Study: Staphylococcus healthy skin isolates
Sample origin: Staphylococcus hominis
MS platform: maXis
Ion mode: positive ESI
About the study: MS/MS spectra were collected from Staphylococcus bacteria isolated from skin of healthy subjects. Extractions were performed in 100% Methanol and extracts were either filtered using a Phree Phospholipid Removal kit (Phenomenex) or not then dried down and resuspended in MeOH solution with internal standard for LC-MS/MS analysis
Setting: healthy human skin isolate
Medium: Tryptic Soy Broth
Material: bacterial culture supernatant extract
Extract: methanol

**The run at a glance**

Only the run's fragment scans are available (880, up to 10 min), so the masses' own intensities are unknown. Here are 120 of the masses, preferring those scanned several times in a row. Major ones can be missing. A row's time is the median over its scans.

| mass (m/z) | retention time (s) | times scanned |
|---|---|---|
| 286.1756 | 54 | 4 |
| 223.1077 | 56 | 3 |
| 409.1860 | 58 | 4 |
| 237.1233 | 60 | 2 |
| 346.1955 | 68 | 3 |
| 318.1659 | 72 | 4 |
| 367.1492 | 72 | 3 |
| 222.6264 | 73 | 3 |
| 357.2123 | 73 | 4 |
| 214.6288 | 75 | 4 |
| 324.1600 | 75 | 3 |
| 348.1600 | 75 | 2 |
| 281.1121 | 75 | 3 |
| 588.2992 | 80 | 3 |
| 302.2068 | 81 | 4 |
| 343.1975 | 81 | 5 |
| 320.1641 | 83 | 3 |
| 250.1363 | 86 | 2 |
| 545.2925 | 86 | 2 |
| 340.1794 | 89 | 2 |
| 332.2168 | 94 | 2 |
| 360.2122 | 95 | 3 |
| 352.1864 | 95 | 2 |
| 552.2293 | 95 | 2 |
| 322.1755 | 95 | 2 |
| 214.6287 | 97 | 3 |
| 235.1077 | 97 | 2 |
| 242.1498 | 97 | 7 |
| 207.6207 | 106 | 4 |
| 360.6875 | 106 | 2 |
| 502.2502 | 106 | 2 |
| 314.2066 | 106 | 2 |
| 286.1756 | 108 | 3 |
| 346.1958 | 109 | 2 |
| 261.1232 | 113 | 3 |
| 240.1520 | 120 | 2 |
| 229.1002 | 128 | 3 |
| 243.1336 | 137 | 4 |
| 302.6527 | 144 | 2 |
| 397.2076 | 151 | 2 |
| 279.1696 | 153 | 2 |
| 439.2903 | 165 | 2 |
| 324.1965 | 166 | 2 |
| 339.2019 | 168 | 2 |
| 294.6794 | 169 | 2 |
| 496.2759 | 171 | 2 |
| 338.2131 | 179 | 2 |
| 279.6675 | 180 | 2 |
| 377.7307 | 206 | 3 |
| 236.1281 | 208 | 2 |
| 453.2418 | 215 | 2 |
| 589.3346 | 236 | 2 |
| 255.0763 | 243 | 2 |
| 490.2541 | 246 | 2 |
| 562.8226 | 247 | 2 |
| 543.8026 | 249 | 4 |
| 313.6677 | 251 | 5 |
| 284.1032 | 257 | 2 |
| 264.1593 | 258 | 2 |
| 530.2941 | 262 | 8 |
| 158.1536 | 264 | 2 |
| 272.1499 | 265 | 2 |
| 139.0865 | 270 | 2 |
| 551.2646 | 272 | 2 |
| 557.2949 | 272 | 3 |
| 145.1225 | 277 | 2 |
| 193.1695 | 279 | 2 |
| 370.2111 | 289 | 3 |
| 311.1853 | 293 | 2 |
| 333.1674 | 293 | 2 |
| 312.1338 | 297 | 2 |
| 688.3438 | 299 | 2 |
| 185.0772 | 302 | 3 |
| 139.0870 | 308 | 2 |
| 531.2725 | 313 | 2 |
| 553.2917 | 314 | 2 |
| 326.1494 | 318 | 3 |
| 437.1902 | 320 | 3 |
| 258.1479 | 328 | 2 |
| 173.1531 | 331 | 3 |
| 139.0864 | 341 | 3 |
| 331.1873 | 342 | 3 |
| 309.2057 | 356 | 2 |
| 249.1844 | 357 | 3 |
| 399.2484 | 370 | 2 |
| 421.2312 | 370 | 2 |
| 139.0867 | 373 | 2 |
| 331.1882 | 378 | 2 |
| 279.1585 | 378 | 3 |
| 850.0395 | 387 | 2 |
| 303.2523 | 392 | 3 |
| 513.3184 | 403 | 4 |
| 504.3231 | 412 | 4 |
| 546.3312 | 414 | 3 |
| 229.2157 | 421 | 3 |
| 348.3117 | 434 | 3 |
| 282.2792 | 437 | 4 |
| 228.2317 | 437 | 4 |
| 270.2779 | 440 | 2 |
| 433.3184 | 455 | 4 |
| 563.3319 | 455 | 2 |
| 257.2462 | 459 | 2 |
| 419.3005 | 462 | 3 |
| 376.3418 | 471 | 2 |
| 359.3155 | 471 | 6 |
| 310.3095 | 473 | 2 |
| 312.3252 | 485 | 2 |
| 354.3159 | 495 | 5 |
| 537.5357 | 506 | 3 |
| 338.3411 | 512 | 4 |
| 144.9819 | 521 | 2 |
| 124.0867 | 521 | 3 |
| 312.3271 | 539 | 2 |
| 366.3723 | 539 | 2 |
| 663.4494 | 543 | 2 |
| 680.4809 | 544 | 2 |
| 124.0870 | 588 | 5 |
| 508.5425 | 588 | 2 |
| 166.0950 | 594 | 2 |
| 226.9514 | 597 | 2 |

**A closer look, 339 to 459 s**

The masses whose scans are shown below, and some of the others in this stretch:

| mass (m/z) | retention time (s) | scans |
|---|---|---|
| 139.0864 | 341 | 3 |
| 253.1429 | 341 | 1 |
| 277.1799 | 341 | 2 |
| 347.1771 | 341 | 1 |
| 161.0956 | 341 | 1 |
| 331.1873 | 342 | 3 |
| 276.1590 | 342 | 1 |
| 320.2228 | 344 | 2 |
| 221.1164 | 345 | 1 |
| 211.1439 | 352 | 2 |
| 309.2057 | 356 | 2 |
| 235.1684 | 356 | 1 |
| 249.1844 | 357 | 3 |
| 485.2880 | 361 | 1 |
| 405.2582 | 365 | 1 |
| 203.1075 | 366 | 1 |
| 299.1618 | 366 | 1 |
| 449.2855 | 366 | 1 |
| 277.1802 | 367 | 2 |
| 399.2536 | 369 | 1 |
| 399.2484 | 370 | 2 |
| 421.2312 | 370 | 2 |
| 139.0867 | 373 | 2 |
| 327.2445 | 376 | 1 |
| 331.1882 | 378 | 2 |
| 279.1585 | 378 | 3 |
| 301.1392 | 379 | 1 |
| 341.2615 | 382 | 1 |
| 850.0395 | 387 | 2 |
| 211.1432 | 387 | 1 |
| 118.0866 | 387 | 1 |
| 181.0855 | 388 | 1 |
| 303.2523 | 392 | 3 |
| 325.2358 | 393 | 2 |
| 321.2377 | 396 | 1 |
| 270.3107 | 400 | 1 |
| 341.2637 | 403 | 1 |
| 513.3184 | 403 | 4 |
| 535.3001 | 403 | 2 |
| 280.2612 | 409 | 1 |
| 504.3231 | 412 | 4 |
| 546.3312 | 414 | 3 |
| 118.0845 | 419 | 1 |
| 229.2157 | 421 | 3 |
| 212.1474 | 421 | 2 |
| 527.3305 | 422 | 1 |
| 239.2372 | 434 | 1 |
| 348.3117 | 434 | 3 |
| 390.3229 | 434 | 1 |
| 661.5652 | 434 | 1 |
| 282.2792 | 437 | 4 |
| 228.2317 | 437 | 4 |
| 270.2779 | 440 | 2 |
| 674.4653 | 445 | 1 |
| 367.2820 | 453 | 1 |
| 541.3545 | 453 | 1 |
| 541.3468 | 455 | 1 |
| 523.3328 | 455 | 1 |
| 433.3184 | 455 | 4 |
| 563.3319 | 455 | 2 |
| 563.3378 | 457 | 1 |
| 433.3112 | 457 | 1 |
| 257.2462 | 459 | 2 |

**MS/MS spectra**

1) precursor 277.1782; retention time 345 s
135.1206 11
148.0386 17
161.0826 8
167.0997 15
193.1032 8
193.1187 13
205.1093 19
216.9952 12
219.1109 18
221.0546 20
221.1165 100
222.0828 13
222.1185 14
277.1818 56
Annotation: Losses from the precursor: C4H8 to 221.1165. Tentative composition C17H25O3+. A better scan would help confirm this.

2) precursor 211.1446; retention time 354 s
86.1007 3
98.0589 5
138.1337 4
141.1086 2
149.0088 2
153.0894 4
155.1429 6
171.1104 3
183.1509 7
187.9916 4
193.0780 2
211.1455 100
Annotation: Losses from the precursor: CO to 183.1509. Tentative composition C11H19N2O2+. Class: Carboxylic acids and derivatives.
Chance of each structure for C11H18N2O2 [M+H]+:
  Cyclo(proline-leucine), CC(C)CC1NC(=O)C2CCCN2C1=O, p=0.35
  something else, p=0.65

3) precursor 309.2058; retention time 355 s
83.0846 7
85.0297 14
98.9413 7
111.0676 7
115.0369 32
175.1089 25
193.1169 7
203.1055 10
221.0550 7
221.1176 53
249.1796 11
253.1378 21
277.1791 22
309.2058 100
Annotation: Losses from the precursor: CH4O to 277.1791. Tentative composition C18H29O4+. A better scan would help confirm this.

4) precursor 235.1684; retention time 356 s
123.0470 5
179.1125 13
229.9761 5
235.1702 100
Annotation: Tentative composition C15H23O2+. A better scan would help confirm this.

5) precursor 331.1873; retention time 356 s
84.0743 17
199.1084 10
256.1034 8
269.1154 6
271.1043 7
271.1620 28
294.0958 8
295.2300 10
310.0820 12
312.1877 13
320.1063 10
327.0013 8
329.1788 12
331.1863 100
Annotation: Tentative composition C18H28NaO4+. This ion alone may not settle the call.

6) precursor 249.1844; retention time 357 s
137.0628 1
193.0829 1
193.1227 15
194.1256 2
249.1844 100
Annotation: Losses from the precursor: C4H8 to 193.1227. Likely 3',5'-Bis(tert-butyl)-4'-hydroxyacetophenone, CC(=O)c1cc(C(C)(C)C)c(O)c(C(C)(C)C)c1 (C16H24O2, [M+H]+).
Chance of each structure for C16H24O2 [M+H]+:
  3',5'-Bis(tert-butyl)-4'-hydroxyacetophenone, CC(=O)c1cc(C(C)(C)C)c(O)c(C(C)(C)C)c1, p=0.86
  1-(3,5-dibutyl-4-hydroxyphenyl)ethanone, CCCCc1cc(C(C)=O)cc(CCCC)c1O, p=0.04
  something else, p=0.10

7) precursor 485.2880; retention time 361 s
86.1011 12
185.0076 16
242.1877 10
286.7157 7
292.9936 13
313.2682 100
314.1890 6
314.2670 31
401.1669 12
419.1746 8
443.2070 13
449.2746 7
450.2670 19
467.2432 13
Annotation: Tentatively the lipid LPG 16:0 (C22H45O9P, [M+H]+).

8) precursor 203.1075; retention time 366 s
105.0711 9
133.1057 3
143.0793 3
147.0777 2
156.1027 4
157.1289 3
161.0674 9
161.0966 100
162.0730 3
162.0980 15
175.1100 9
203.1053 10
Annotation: Losses from the precursor: C2H2O to 161.0966. The ion is C13H15O2+. A better scan would help confirm this.

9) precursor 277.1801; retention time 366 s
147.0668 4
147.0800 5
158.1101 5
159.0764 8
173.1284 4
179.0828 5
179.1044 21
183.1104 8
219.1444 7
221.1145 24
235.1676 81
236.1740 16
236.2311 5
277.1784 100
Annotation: Losses from the precursor: C2H2O to 235.1676. C17H25O3+; most likely C17H24O3 as [M+H]+. No structure assigned.

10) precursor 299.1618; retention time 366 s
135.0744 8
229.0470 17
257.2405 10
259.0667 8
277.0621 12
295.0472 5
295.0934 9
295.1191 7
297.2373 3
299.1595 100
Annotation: Appears at about the same time as scan 9, and together they fit one molecule, C17H24O3, as [M+H]+ there and [M+Na]+ here. That would make the ion C17H24NaO3+.

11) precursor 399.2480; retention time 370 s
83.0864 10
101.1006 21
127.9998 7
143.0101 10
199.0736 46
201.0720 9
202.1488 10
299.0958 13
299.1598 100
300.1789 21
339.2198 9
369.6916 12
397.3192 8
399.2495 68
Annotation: Likely Tri(butoxyethyl)phosphate, CCCCOCCOP(=O)(OCCOCCCC)OCCOCCCC (C18H39O7P, [M+H]+). A better scan would help confirm this.
Chance of each structure for C18H39O7P [M+H]+:
  Tri(butoxyethyl)phosphate, CCCCOCCOP(=O)(OCCOCCCC)OCCOCCCC, p=0.85
  tris[2-(2-methylpropoxy)ethyl] phosphate, CC(C)COCCOP(=O)(OCCOCC(C)C)OCCOCC(C)C, p=0.03
  something else, p=0.12

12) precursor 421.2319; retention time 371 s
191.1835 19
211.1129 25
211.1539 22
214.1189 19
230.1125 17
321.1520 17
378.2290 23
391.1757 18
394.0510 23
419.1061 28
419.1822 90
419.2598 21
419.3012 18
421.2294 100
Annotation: Elutes with scan 11, and together they fit one molecule, C18H39O7P, as [M+H]+ there and [M+Na]+ here. The ion is then C18H39NaO7P+.

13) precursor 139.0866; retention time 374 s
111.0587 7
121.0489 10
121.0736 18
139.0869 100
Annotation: Tentative composition C7H11N2O+.

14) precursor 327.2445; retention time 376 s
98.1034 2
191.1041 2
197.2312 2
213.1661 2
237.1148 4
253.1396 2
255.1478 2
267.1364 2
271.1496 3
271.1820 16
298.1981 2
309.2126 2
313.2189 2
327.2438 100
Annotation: Losses from the precursor: C4H8 to 271.1820. Tentative composition C21H31N2O+. A better scan would help confirm this.

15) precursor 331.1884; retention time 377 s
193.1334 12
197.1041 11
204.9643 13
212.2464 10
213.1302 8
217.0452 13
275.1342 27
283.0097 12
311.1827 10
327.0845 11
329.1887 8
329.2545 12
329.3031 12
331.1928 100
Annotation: Tentative composition C20H27O4+. A better scan would help confirm this.

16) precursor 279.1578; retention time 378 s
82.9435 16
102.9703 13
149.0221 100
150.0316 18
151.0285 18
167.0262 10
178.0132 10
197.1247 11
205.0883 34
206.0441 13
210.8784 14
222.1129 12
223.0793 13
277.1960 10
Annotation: Tentatively Dibutyl phthalate, CCCCOC(=O)c1ccccc1C(=O)OCCCC or a related isomer (C16H22O4, [M+H]+). Much of the strong signal is not assigned to this ion.

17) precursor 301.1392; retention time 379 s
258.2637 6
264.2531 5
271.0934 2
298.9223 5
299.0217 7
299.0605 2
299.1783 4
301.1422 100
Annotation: Comes out with scan 16, and together they fit one molecule, C16H22O4, as [M+H]+ there and [M+Na]+ here. So this ion is probably C16H22NaO4+.

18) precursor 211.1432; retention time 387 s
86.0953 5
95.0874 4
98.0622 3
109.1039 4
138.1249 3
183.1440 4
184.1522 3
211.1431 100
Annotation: The ion is C11H19N2O2+.

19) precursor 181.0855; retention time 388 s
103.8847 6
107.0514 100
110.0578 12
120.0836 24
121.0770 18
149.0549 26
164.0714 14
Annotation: The ion is C10H13O3+. A better scan would help confirm this. Much of the strong signal is not assigned to this ion.

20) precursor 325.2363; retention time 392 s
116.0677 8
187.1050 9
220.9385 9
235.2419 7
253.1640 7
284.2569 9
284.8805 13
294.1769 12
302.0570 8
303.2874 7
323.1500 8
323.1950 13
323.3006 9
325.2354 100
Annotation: The ion is C17H34NaO4+. This ion alone may not settle the call.

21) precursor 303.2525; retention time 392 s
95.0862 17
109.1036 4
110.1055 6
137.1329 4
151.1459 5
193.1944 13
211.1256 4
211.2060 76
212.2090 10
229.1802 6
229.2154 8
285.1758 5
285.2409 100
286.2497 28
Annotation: Level 3: C17H34O4 | [M+H]+ | MG 14:0 or isomer.

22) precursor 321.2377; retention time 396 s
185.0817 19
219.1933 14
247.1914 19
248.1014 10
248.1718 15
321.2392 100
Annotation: Tentative composition C18H34NaO3+. This ion alone may not settle the call.

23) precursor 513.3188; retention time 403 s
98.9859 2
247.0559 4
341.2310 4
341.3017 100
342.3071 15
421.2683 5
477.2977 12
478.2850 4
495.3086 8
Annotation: Losses from the precursor: 2 H2O to 477.2977. Probably LPG 18:0, C24H49O9P, as [M+H]+.

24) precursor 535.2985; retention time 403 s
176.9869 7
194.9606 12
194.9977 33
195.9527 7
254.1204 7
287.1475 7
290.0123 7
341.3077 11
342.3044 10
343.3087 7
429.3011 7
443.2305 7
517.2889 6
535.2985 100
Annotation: Appears at about the same time as scan 23, and together they fit one molecule, C24H49O9P, as [M+H]+ there and [M+Na]+ here. Losses from the precursor: H2O to 517.2889. Tentatively the lipid LPG 18:0 (C24H49O9P, [M+Na]+).

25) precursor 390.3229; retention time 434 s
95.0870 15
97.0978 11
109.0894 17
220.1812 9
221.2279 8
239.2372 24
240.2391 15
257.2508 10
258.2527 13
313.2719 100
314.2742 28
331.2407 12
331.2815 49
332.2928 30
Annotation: Fragments with one fitting formula: 95.0870 C7H11+. Formula candidates: C21H44NO5+ 0.16. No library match.

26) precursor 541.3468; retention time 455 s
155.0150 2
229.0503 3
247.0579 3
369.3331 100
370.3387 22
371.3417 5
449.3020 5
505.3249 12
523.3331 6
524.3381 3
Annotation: Losses from the precursor: 2 H2O to 505.3249. Tentatively the lipid LPG 20:0 (C26H53O9P, [M+H]+).

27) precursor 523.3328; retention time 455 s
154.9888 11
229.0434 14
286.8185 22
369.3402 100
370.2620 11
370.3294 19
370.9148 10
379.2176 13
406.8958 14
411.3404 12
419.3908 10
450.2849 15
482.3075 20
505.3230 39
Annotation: Elutes with scan 26, and the two masses fit one molecule, C26H53O9P, as [M+H]+ there and [M+H-H2O]+ here. That would make the ion C26H52O8P+.

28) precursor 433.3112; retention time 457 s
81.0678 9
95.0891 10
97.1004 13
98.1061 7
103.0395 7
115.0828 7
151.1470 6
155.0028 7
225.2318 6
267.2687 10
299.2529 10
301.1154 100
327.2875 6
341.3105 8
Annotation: Fragments with one fitting formula: 97.1004 C7H13+. No formula scored well. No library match.

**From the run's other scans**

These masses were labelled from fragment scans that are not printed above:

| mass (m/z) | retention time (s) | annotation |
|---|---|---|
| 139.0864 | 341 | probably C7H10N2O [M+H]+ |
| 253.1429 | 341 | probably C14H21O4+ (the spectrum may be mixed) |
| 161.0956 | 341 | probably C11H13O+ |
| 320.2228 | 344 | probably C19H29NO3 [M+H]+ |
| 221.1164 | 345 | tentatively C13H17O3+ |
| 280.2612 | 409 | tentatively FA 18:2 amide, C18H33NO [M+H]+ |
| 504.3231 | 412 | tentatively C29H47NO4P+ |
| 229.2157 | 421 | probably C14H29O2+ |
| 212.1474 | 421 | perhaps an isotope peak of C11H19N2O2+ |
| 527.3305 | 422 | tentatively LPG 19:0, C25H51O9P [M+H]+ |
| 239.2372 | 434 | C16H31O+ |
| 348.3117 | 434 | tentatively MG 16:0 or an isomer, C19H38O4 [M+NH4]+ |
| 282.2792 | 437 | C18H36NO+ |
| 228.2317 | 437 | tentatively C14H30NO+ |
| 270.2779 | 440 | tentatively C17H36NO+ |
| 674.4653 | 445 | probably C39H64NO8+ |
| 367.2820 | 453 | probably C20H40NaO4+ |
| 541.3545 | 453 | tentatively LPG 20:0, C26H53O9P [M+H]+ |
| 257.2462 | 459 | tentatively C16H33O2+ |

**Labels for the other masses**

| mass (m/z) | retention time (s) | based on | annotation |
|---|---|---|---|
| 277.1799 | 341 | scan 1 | tentatively C17H25O3+ |
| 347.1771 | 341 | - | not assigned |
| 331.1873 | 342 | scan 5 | tentatively C18H28NaO4+ |
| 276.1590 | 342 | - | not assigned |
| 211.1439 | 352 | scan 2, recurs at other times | tentatively C11H19N2O2+ (perhaps background, or a peak's tail) |
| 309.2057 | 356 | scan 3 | tentatively C18H29O4+ |
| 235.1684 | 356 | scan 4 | tentatively C15H23O2+ |
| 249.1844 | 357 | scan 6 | likely 3',5'-Bis(tert-butyl)-4'-hydroxyacetophenone, C16H24O2 [M+H]+, usually a lab contaminant |
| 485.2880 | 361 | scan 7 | tentatively LPG 16:0, C22H45O9P [M+H]+ |
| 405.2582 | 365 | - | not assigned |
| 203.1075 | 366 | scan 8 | probably C13H15O2+ |
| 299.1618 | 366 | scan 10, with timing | probably [M+Na]+ of the molecule that gives 277.1802 (C17H24O3) |
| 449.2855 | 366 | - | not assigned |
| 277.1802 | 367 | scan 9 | probably C17H24O3 [M+H]+ |
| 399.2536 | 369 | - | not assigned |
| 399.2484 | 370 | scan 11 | likely Tri(butoxyethyl)phosphate, C18H39O7P [M+H]+, usually a lab contaminant |
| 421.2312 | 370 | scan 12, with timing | probably [M+Na]+ of the molecule that gives 399.2484 (likely Tri(butoxyethyl)phosphate), usually a lab contaminant |
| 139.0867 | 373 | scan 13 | tentatively C7H11N2O+ |
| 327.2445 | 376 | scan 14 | tentatively C21H31N2O+ |
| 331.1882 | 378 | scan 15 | tentatively C20H27O4+ |
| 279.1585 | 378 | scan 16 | tentatively Dibutyl phthalate or an isomer, C16H22O4 [M+H]+ (the spectrum may be mixed), usually a lab contaminant |
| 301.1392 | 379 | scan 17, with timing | probably [M+Na]+ of the molecule that gives 279.1585 (tentatively Dibutyl phthalate or an isomer), usually a lab contaminant |
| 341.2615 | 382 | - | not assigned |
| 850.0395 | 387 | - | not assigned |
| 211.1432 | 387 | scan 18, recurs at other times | probably C11H19N2O2+ (perhaps background, or a peak's tail) |
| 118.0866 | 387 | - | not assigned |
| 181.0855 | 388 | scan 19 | probably C10H13O3+ (the spectrum may be mixed) |
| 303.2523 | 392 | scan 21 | tentatively MG 14:0 or an isomer, C17H34O4 [M+H]+ |
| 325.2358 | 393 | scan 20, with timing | probably [M+Na]+ of the molecule that gives 303.2523 (tentatively MG 14:0 or an isomer) |
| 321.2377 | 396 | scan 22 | tentatively C18H34NaO3+ |
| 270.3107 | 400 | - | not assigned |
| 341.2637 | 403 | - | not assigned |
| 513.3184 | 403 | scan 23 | likely LPG 18:0, C24H49O9P [M+H]+ |
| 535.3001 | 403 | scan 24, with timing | probably [M+Na]+ of the molecule that gives 513.3184 (likely LPG 18:0) |
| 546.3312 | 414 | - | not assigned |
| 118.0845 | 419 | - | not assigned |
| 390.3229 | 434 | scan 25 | not assigned |
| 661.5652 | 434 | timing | probably [2M+H]+ of the molecule that gives 348.3117 (tentatively MG 16:0 or an isomer) |
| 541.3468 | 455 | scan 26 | tentatively LPG 20:0, C26H53O9P [M+H]+ |
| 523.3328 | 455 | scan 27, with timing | probably [M+H-H2O]+ of the molecule that gives 541.3468 (tentatively LPG 20:0) |
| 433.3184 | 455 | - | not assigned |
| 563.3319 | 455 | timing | probably [M+Na]+ of the molecule that gives 541.3468 (tentatively LPG 20:0) |
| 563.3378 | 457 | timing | probably [M+Na]+ of the molecule that gives 541.3545 (tentatively LPG 20:0) |
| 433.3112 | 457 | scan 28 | not assigned |

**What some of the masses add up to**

- At 367 s, 2 masses probably come from one molecule, C17H24O3: 277.1802 [M+H]+ and 299.1618 [M+Na]+.
- At 370 s, 2 masses probably come from one molecule, likely Tri(butoxyethyl)phosphate (C18H39O7P), usually a lab contaminant: 399.2484 [M+H]+ and 421.2312 [M+Na]+.
- At 378 s, 2 masses probably come from one molecule, tentatively Dibutyl phthalate or an isomer (C16H22O4), usually a lab contaminant: 279.1585 [M+H]+ and 301.1392 [M+Na]+.
- At 392 s, 2 masses probably come from one molecule, tentatively MG 14:0 or an isomer (C17H34O4): 303.2523 [M+H]+ and 325.2358 [M+Na]+.
- At 403 s, 2 masses probably come from one molecule, likely LPG 18:0 (C24H49O9P): 513.3184 [M+H]+ and 535.3001 [M+Na]+.
- At 434 s, 2 masses probably come from one molecule, tentatively MG 16:0 or an isomer (C19H38O4): 348.3117 [M+NH4]+ and 661.5652 [2M+H]+.
- At 453 s, 2 masses probably come from one molecule, tentatively LPG 20:0 (C26H53O9P): 541.3545 [M+H]+ and 563.3378 [M+Na]+.
- At 455 s, 3 masses probably come from one molecule, tentatively LPG 20:0 (C26H53O9P): 541.3468 [M+H]+, 563.3319 [M+Na]+ and 523.3328 [M+H-H2O]+.